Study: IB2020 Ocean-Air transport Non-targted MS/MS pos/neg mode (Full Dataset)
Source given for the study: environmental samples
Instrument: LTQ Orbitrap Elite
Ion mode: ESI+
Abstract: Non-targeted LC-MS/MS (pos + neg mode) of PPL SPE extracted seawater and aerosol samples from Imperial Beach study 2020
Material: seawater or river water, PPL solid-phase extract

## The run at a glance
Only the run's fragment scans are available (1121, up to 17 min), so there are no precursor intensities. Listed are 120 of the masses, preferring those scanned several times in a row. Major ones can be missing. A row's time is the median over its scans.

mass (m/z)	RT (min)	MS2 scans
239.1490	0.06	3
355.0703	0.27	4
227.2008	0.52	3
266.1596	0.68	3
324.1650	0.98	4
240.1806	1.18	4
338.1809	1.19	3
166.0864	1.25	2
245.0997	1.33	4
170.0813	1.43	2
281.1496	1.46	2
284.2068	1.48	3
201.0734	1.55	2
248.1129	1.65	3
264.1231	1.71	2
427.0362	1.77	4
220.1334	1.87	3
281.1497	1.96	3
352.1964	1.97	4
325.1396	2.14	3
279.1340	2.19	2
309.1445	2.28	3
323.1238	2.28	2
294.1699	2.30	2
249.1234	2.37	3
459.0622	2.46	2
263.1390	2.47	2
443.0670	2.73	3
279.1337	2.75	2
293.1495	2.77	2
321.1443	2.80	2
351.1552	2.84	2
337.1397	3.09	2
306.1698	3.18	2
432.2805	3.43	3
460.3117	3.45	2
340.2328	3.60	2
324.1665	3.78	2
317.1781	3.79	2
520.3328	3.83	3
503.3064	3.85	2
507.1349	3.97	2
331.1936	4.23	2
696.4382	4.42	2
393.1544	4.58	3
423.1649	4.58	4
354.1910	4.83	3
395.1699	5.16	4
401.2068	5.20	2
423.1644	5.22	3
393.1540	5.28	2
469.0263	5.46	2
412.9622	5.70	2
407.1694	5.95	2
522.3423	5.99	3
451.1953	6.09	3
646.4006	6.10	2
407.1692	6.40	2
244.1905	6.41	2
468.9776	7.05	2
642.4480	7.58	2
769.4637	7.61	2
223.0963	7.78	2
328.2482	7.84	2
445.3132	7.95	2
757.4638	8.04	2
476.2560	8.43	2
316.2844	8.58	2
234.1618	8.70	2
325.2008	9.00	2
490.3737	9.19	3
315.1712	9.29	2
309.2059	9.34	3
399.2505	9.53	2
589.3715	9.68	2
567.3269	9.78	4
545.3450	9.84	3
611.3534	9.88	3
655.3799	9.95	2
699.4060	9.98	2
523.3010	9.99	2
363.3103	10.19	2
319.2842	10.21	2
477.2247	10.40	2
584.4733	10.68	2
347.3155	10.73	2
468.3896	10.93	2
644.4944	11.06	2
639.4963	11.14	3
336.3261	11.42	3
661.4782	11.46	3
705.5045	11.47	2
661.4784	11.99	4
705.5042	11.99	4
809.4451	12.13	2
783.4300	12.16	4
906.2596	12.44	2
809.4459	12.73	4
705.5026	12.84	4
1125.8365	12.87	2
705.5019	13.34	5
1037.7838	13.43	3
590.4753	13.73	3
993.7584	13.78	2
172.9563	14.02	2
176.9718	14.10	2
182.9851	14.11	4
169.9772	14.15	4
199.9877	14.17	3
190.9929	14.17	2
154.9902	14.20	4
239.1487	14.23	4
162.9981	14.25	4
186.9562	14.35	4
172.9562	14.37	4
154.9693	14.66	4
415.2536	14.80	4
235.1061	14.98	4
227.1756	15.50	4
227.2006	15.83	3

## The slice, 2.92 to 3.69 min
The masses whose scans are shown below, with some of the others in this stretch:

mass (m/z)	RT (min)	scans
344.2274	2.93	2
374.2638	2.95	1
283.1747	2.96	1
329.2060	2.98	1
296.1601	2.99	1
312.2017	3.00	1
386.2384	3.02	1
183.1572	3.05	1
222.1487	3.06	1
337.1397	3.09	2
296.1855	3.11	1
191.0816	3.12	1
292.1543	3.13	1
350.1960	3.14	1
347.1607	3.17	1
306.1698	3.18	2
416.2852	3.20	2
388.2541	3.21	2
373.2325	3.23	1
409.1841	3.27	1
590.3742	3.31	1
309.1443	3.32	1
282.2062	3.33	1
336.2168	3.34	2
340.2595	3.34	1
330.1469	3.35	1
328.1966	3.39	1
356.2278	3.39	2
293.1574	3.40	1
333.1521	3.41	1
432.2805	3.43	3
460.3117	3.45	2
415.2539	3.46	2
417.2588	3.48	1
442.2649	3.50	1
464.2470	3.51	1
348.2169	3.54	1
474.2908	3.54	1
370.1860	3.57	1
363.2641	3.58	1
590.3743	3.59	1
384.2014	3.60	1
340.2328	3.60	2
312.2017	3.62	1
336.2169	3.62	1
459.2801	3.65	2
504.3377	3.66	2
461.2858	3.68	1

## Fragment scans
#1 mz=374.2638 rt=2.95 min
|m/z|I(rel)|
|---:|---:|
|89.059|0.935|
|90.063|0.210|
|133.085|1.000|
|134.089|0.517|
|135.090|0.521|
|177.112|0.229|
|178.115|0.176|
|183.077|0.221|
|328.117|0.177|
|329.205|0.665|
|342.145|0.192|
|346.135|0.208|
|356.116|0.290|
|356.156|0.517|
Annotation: Losses from the precursor: C2H7N to 329.205. Low-mass fragments fit 133.085 C6H13O3+, 89.059 C4H9O2+.

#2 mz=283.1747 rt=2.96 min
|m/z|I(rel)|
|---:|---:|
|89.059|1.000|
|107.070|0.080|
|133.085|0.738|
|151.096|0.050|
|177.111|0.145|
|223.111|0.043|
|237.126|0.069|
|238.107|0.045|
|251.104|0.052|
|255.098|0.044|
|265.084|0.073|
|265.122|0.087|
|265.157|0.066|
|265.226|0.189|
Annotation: Low-mass fragments fit 133.085 C6H13O3+, 107.070 C4H11O3+, 89.059 C4H9O2+. Candidate ion formulas, none certain: C12H27O7+ 0.49. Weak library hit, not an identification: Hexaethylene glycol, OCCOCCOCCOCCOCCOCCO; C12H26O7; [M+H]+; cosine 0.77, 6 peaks.

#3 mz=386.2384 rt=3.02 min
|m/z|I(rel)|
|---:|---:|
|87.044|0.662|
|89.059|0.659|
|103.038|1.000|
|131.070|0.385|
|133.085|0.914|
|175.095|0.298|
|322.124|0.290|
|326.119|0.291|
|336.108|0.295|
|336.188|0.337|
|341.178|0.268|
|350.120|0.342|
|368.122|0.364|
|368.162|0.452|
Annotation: Ion C16H36NO9+, likely [M+NH4]+ of C16H32O9; structure open.
Peaks:
87.044 = C4H7O2+
89.059 = C4H9O2+
103.038 = C4H7O3+
131.070 = C6H11O3+
133.085 = C6H13O3+
175.095 = C8H15O4+
341.178 = C14H29O9+ (C2H7N lost)
Candidates for C16H32O9 [M+NH4]+, with the chance of each:
CCOC(=O)COCCOCCOCCOCCOCCOCCO, p=14%
not listed, p=86%

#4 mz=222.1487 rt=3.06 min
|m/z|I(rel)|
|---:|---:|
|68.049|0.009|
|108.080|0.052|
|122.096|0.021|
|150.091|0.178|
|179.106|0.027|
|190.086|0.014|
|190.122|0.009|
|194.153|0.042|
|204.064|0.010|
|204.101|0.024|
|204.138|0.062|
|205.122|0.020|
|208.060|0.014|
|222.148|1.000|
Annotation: The ion is C13H20NO2+.
Peaks:
68.049 = C4H6N+
108.080 = C7H10N+
122.096 = C8H12N+
150.091 = C9H12NO+ (C4H8O lost)
179.106 = C11H15O2+ (C2H5N lost)
190.122 = C12H16NO+ (CH4O lost)
194.153 = C12H20NO+ (CO lost)
204.138 = C13H18NO+ (H2O lost)
205.122 = C13H17O2+ (NH3 lost)
222.148 = C13H20NO2+ (precursor)

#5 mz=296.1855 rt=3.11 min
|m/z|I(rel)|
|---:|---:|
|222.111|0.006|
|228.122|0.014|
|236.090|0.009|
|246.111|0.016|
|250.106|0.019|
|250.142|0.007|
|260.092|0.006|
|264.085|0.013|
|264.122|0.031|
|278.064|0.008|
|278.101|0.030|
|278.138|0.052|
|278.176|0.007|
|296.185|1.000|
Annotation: Ion formula probably C16H26NO4+. Another ion of the same compound would help confirm this.

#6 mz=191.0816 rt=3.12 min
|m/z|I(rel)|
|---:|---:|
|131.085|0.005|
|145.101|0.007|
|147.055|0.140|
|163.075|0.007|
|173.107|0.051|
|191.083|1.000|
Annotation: No confident match or formula.

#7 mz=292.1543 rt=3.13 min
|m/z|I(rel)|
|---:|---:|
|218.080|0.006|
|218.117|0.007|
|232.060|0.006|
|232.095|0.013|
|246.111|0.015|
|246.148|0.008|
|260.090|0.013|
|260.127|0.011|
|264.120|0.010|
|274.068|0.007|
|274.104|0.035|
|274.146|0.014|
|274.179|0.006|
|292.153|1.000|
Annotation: Ion formula probably C16H22NO4+. This spectrum alone may not be enough to confirm it.

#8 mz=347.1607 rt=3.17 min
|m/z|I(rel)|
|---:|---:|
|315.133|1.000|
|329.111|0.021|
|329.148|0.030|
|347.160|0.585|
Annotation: [M+H]+ of C18H22N2O5; a weak lead is COc1cc(-c2nc3c(n2O)C(=O)CC(C)(C)C3)cc(OC)c1OC or something close to it.
Peaks:
315.133 = C17H19N2O4+ (CH4O lost)
347.160 = C18H23N2O5+ (precursor)

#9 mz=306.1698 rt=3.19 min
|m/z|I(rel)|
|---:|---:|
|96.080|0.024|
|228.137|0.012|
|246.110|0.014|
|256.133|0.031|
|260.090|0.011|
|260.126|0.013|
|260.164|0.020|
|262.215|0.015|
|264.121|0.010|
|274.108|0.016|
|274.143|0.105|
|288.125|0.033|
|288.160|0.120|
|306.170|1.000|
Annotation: The ion is C17H24NO4+. This scan alone may not settle the call.

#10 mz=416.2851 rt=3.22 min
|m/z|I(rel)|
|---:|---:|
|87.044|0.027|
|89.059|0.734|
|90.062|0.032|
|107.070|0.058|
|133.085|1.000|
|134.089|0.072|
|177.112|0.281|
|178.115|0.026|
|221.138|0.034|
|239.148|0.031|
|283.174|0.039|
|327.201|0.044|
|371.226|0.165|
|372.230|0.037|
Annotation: Ion C18H42NO9+, likely [M+NH4]+ of C18H38O9; structure open. Likely class: Organooxygen compounds.
Peaks:
89.059 = C4H9O2+
107.070 = C4H11O3+
133.085 = C6H13O3+
177.112 = C8H17O4+
327.201 = C14H31O8+ (C4H11NO lost)
371.226 = C16H35O9+ (C2H7N lost)
Candidates for C18H38O9 [M+NH4]+, with the chance of each:
3,6,9,12,15,18,21,24-octaoxahexacosan-1-ol, CCOCCOCCOCCOCCOCCOCCOCCOCCO, p=41%
not listed, p=59%

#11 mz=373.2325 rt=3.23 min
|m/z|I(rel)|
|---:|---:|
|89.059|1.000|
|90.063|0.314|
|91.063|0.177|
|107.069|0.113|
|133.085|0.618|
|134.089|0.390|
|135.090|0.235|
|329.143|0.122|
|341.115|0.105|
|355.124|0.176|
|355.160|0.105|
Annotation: Ion formula probably C18H33N2O6+. This scan alone may not settle the call.
Peaks:
89.059 = C4H9O2+
107.069 = C4H11O3+
133.085 = C6H13O3+

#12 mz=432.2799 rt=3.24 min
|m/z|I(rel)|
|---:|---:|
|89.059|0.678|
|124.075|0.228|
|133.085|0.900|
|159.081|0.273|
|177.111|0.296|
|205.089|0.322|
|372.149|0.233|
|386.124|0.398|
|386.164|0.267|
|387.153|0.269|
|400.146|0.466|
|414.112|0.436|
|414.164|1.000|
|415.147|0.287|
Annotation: Ion formula probably C18H42NO10+. This scan alone may not settle the call.

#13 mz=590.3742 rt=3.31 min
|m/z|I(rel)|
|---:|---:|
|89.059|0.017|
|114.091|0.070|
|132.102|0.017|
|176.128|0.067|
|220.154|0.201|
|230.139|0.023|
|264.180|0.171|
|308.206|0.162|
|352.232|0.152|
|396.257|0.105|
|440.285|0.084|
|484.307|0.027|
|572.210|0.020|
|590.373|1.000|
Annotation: Ion formula probably C26H56NO13+.
Peaks:
89.059 = C4H9O2+
114.091 = C6H12NO+
132.102 = C6H14NO2+
176.128 = C8H18NO3+
220.154 = C10H22NO4+
264.180 = C12H26NO5+
308.206 = C14H30NO6+
396.257 = C18H38NO8+
590.373 = C26H56NO13+ (precursor)
Candidates for C26H55NO13 [M+H]+, with the chance of each:
OCCOCCOCCOCCOCCOCCNCCOCCOCCOCCOCCOCCOCCO, p=6%
NCCOCCOCCOCCOCCOCCOCCOCCOCCOCCOCCOCCOCCO, p=5%
not listed, p=89%

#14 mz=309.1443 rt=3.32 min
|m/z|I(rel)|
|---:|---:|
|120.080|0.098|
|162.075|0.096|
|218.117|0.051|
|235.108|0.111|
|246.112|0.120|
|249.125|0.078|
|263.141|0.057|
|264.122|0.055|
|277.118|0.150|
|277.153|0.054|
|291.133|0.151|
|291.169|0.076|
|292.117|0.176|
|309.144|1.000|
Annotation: Ion C15H21N2O5+, likely [M+H]+ of C15H20N2O5; structure open.
Peaks:
120.080 = C8H10N+
162.075 = C6H12NO4+
218.117 = C13H16NO2+ (C2H5NO3 lost)
246.112 = C14H16NO3+ (CH5NO2 lost)
264.122 = C14H18NO4+ (CH3NO lost)
277.118 = C14H17N2O4+ (CH4O lost)
291.133 = C15H19N2O4+ (H2O lost)
292.117 = C15H18NO5+ (NH3 lost)
309.144 = C15H21N2O5+ (precursor)
Candidates for C15H20N2O5 [M+H]+, with the chance of each:
NC(Cc1ccccc1)C(=O)NC(CCCC(=O)O)C(=O)O (in silico), p=12%
not listed, p=88%

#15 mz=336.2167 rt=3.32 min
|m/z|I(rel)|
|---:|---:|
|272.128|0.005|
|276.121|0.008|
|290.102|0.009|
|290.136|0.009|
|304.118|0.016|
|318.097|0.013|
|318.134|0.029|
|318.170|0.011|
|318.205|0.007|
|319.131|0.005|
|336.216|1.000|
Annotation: Reads as calcium adduct ion (CaC13H34N3O4+).

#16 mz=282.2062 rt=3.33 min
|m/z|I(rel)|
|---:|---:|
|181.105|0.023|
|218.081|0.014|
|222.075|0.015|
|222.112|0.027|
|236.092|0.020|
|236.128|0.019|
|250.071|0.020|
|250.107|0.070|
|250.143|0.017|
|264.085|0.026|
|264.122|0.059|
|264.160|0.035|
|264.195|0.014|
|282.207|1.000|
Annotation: Losses from the precursor: H2O to 264.195.

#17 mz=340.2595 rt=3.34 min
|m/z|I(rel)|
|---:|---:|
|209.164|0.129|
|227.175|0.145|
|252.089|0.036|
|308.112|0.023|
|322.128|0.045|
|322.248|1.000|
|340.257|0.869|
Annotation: [M+H]+ of C18H33N3O3, probably O=C1CCCCCNC(=O)CCCCCNC(=O)CCCCCN1. Likely class: Lactams.
Peaks:
209.164 = C12H21N2O+
227.175 = C12H23N2O2+
322.248 = C18H32N3O2+ (H2O lost)
340.257 = C18H34N3O3+ (precursor)
Candidates for C18H33N3O3 [M+H]+, with the chance of each:
O=C1CCCCCNC(=O)CCCCCNC(=O)CCCCCN1, p=74%
not listed, p=26%

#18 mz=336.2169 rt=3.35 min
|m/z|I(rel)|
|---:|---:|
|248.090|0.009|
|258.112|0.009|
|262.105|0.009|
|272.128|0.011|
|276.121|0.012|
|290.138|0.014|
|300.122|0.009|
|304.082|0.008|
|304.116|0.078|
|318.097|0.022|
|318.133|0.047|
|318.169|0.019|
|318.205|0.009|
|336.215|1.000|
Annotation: Reads as calcium adduct ion (CaC13H34N3O4+).

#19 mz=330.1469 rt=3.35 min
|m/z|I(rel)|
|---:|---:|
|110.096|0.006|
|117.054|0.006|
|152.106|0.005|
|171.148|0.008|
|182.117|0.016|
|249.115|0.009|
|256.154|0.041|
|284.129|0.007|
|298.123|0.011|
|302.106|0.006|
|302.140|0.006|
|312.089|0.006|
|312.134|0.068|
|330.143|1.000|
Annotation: Ion formula probably C17H20N3O4+.

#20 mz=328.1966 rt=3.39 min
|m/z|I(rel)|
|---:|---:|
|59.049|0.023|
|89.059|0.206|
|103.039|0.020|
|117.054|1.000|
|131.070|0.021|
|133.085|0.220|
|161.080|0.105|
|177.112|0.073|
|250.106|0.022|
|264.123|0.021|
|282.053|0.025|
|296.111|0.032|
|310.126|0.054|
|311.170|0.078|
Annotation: [M+NH4]+ of C13H26O8, probably COC(=O)COCCOCCOCCOCCOCCO.
Peaks:
89.059 = C4H9O2+
117.054 = C5H9O3+
133.085 = C6H13O3+
161.080 = C7H13O4+
177.112 = C8H17O4+
Candidates for C13H26O8 [M+NH4]+, with the chance of each:
COC(=O)COCCOCCOCCOCCOCCO, p=72%
not listed, p=28%

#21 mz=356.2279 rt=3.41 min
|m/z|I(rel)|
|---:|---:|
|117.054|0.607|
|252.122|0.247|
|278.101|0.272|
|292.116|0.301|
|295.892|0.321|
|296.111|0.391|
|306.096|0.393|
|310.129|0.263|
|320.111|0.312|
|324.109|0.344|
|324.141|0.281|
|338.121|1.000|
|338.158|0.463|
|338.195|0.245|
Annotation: Low-mass fragments fit 117.054 C5H9O3+.

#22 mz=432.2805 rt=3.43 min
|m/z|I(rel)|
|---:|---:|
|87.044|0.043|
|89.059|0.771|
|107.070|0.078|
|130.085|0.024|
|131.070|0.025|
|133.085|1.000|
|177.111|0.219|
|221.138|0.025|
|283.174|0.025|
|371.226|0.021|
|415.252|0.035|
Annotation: [M+NH4]+ of C18H38O10, probably Nonaethylene glycol, OCCOCCOCCOCCOCCOCCOCCOCCOCCO. Likely class: Organooxygen compounds.
Peaks:
87.044 = C4H7O2+
89.059 = C4H9O2+
107.070 = C4H11O3+
133.085 = C6H13O3+
177.111 = C8H17O4+
Candidates for C18H38O10 [M+NH4]+, with the chance of each:
Nonaethylene glycol, OCCOCCOCCOCCOCCOCCOCCOCCOCCO, p=87%
not listed, p=13%

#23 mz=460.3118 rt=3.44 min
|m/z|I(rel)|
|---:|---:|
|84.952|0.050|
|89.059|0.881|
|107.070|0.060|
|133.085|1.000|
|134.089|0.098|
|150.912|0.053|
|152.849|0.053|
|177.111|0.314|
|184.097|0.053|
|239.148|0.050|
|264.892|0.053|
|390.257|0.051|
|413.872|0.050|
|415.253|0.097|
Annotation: Tentatively PEG-10EO, CCOCCOCCOCCOCCOCCOCCOCCOCCOCCO (C20H42O10, [M+NH4]+). Likely class: Organooxygen compounds.
Peaks:
89.059 = C4H9O2+
107.070 = C4H11O3+
133.085 = C6H13O3+
177.111 = C8H17O4+
184.097 = C9H14NO3+
239.148 = C10H23O6+
415.253 = C18H39O10+ (C2H7N lost)
Candidates for C20H42O10 [M+NH4]+, with the chance of each:
PEG-10EO, CCOCCOCCOCCOCCOCCOCCOCCOCCOCCO, p=52%
not listed, p=48%

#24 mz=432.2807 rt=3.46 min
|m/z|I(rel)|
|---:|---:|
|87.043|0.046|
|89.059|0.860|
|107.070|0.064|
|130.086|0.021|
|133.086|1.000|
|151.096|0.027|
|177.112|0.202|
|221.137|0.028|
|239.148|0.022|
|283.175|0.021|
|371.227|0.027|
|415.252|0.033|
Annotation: [M+NH4]+ of C18H38O10, probably Nonaethylene glycol, OCCOCCOCCOCCOCCOCCOCCOCCOCCO. Likely class: Organooxygen compounds.
Peaks:
87.043 = C4H7O2+
89.059 = C4H9O2+
107.070 = C4H11O3+
133.086 = C6H13O3+
177.112 = C8H17O4+
Candidates for C18H38O10 [M+NH4]+, with the chance of each:
Nonaethylene glycol, OCCOCCOCCOCCOCCOCCOCCOCCOCCO, p=88%
not listed, p=12%

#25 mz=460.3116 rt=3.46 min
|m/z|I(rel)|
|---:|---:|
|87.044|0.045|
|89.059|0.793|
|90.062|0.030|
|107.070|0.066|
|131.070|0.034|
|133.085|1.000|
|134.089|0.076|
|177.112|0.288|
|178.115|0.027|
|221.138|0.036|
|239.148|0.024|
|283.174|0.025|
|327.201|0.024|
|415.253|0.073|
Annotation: Tentatively PEG-10EO, CCOCCOCCOCCOCCOCCOCCOCCOCCOCCO (C20H42O10, [M+NH4]+). Likely class: Organooxygen compounds.
Peaks:
87.044 = C4H7O2+
89.059 = C4H9O2+
107.070 = C4H11O3+
133.085 = C6H13O3+
177.112 = C8H17O4+
415.253 = C18H39O10+ (C2H7N lost)
Candidates for C20H42O10 [M+NH4]+, with the chance of each:
PEG-10EO, CCOCCOCCOCCOCCOCCOCCOCCOCCOCCO, p=55%
not listed, p=45%

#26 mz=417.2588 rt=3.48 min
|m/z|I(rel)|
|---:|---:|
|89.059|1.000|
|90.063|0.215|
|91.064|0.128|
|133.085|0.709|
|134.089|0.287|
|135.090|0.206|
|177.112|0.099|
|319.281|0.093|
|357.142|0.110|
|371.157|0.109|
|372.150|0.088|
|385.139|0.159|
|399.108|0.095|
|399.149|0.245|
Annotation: Ion formula probably C18H39O10+. The selected precursor is its M+2 isotope peak.

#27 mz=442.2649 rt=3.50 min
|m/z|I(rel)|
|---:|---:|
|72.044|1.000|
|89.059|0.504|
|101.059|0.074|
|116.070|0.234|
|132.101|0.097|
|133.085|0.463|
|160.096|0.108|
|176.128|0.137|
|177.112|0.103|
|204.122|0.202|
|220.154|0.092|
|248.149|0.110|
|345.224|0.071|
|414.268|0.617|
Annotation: Ion formula probably C19H40NO10+. Another ion of the same compound would help confirm this.
Peaks:
72.044 = C3H6NO+
89.059 = C4H9O2+
101.059 = C5H9O2+
116.070 = C5H10NO2+
132.101 = C6H14NO2+
133.085 = C6H13O3+
160.096 = C7H14NO3+
176.128 = C8H18NO3+
177.112 = C8H17O4+
204.122 = C9H18NO4+
220.154 = C10H22NO4+
248.149 = C11H22NO5+
414.268 = C18H40NO9+ (CO lost)

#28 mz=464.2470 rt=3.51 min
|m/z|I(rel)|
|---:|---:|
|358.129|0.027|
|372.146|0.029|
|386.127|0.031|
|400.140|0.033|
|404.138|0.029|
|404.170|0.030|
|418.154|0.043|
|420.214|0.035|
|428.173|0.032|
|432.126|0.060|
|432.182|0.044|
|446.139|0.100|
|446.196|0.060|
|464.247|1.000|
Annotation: No confident match or formula.

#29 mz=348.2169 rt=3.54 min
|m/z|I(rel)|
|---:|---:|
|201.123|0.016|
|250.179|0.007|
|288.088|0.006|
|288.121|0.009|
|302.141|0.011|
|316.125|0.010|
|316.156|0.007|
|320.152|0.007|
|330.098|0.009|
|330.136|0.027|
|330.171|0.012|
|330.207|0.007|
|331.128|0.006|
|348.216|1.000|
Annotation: The ion is C20H30NO4+. This scan alone may not settle the call.

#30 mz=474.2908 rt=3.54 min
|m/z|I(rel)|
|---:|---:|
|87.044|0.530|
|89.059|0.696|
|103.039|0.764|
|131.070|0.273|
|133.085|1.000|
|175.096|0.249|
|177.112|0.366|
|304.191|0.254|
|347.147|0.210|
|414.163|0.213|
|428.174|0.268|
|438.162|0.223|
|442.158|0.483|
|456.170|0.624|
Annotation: Ion C20H44NO11+, likely [M+NH4]+ of C20H40O11; structure open. This scan alone may not settle the call.
Peaks:
87.044 = C4H7O2+
89.059 = C4H9O2+
103.039 = C4H7O3+
131.070 = C6H11O3+
133.085 = C6H13O3+
175.096 = C8H15O4+
Candidates for C20H40O11 [M+NH4]+, with the chance of each:
CCOC(=O)COCCOCCOCCOCCOCCOCCOCCOCCO (in silico), p=9%
COC(=O)CCOCCOCCOCCOCCOCCOCCOCCOCCO, p=3%
not listed, p=88%

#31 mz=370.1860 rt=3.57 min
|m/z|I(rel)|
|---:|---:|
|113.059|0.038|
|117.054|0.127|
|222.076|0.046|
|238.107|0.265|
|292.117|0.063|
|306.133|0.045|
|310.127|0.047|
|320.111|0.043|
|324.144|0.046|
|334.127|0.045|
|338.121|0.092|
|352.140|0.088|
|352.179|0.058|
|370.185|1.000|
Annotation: Ion formula probably C18H28NO7+. This spectrum alone may not be enough to confirm it.
Peaks:
113.059 = C6H9O2+
117.054 = C5H9O3+
222.076 = C11H12NO4+
238.107 = C12H16NO4+
292.117 = C15H18NO5+
306.133 = C16H20NO5+
310.127 = C15H20NO6+ (C3H8O lost)
370.185 = C18H28NO7+ (precursor)

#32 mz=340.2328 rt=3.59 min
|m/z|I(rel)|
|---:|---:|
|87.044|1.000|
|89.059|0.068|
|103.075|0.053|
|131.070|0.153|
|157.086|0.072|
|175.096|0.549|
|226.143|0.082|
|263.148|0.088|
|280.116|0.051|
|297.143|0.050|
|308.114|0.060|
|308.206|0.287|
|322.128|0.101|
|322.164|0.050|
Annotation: Losses from the precursor: CH4O to 308.206. Candidate ion formulas, none certain: C15H34NO7+ 0.57. Under C15H34NO7+: fragments: 308.206 C14H30NO6+, 263.148 C12H23O6+, 226.143 C12H20NO3+, 175.096 C8H15O4+, 157.086 C8H13O3+, 131.070 C6H11O3+, 103.075 C5H11O2+, 89.059 C4H9O2+, 87.044 C4H7O2+.

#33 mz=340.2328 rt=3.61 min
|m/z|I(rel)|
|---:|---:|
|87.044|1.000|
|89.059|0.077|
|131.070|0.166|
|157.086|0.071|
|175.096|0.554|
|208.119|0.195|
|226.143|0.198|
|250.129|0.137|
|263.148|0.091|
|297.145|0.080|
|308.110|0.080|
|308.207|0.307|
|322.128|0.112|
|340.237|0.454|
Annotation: Ion C15H34NO7+, likely [M+NH4]+ of C15H30O7; structure open. This scan alone may not settle the call.
Peaks:
87.044 = C4H7O2+
89.059 = C4H9O2+
131.070 = C6H11O3+
157.086 = C8H13O3+
175.096 = C8H15O4+
226.143 = C12H20NO3+
263.148 = C12H23O6+

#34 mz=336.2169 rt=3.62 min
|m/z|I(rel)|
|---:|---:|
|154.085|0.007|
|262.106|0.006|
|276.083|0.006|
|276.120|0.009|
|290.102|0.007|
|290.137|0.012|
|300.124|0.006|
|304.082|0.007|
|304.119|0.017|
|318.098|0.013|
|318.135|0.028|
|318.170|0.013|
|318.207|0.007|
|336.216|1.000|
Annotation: Reads as calcium adduct ion (CaC13H34N3O4+).

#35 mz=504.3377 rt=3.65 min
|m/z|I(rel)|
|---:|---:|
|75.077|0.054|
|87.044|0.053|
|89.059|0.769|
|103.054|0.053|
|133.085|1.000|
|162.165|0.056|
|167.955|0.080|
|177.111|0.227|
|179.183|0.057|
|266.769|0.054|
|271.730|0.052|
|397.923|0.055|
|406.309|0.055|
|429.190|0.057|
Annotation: Ion C22H50NO11+, likely [M+NH4]+ of C22H46O11; structure open. This scan alone may not settle the call.
Peaks:
87.044 = C4H7O2+
89.059 = C4H9O2+
103.054 = C8H7+
133.085 = C6H13O3+
177.111 = C8H17O4+
Candidates for C22H46O11 [M+NH4]+, with the chance of each:
OCCOCCOCCOCCOCCCCOCCOCCOCCOCCOCCO, p=27%
not listed, p=73%

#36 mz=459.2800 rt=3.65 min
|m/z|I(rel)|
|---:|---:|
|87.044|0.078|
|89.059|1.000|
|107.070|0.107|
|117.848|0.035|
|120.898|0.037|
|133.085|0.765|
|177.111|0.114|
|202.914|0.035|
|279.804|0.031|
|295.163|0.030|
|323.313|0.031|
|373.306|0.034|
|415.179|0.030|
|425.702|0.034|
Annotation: [M+H]+ of C20H42O11, probably decaethylene glycol, OCCOCCOCCOCCOCCOCCOCCOCCOCCOCCO. Likely class: Organooxygen compounds.
Peaks:
87.044 = C4H7O2+
89.059 = C4H9O2+
107.070 = C4H11O3+
133.085 = C6H13O3+
177.111 = C8H17O4+
Candidates for C20H42O11 [M+H]+, with the chance of each:
decaethylene glycol, OCCOCCOCCOCCOCCOCCOCCOCCOCCOCCO, p=71%
not listed, p=29%

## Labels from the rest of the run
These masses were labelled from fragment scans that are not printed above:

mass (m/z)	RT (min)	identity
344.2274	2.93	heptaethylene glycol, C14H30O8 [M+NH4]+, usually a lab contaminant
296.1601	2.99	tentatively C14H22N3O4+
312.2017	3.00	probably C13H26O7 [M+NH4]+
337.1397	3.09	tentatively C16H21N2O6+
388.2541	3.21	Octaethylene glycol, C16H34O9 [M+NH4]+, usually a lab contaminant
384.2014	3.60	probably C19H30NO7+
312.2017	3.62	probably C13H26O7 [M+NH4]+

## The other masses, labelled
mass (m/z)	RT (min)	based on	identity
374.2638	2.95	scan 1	not assigned
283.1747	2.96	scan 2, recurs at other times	not assigned (perhaps background, or a peak's tail)
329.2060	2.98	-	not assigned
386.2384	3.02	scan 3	probably C16H32O9 [M+NH4]+
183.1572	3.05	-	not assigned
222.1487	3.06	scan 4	C13H20NO2+
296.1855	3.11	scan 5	tentatively C16H26NO4+
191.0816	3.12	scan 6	not assigned
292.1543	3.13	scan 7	tentatively C16H22NO4+
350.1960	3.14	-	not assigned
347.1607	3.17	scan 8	tentatively COc1cc(-c2nc3c(n2O)C(=O)CC(C)(C)C3)cc(OC)c1OC or an isomer, C18H22N2O5 [M+H]+
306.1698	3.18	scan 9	probably C17H24NO4+
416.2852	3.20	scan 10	probably C18H38O9 [M+NH4]+, in a PEG-type series, so probably a contaminant
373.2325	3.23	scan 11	tentatively C18H33N2O6+
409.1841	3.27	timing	probably [M+K]+ of the molecule that gives 388.2541 (Octaethylene glycol), usually a lab contaminant
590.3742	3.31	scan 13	tentatively C26H56NO13+
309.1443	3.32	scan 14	probably C15H20N2O5 [M+H]+
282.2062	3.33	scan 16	not assigned
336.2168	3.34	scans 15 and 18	probably a calcium adduct ion
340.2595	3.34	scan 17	likely O=C1CCCCCNC(=O)CCCCCNC(=O)CCCCCN1, C18H33N3O3 [M+H]+, usually a lab contaminant
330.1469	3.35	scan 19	tentatively C17H20N3O4+
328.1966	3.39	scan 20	likely COC(=O)COCCOCCOCCOCCOCCO, C13H26O8 [M+NH4]+, usually a lab contaminant
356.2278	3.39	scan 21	not assigned
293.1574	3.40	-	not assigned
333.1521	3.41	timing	probably [M+Na]+ of the molecule that gives 328.1966 (likely COC(=O)COCCOCCOCCOCCOCCO), usually a lab contaminant
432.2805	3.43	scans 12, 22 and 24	likely Nonaethylene glycol, C18H38O10 [M+NH4]+, usually a lab contaminant
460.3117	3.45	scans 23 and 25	tentatively PEG-10EO, C20H42O10 [M+NH4]+, usually a lab contaminant
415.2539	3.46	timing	probably [M+H]+ of the molecule that gives 432.2805 (likely Nonaethylene glycol), usually a lab contaminant
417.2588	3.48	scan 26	perhaps an isotope peak of C18H39O10+
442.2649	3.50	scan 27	tentatively C19H40NO10+
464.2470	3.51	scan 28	not assigned
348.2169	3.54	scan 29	probably C20H30NO4+
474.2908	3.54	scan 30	probably C20H40O11 [M+NH4]+
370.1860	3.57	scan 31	tentatively C18H28NO7+
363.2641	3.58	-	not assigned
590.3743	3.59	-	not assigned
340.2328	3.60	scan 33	probably C15H30O7 [M+NH4]+
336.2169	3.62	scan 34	probably a calcium adduct ion
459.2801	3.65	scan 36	likely decaethylene glycol, C20H42O11 [M+H]+, usually a lab contaminant
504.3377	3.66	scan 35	probably C22H46O11 [M+NH4]+, in a PEG-type series, so probably a contaminant
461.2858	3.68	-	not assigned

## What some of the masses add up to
- At 3.21 min, 2 masses probably come from one molecule, Octaethylene glycol (C16H34O9), usually a lab contaminant: 388.2541 [M+NH4]+ and 409.1841 [M+K]+.
- At 3.39 min, 2 masses probably come from one molecule, likely COC(=O)COCCOCCOCCOCCOCCO (C13H26O8), usually a lab contaminant: 328.1966 [M+NH4]+ and 333.1521 [M+Na]+.
- At 3.43 min, 2 masses probably come from one molecule, likely Nonaethylene glycol (C18H38O10), usually a lab contaminant: 432.2805 [M+NH4]+ and 415.2539 [M+H]+.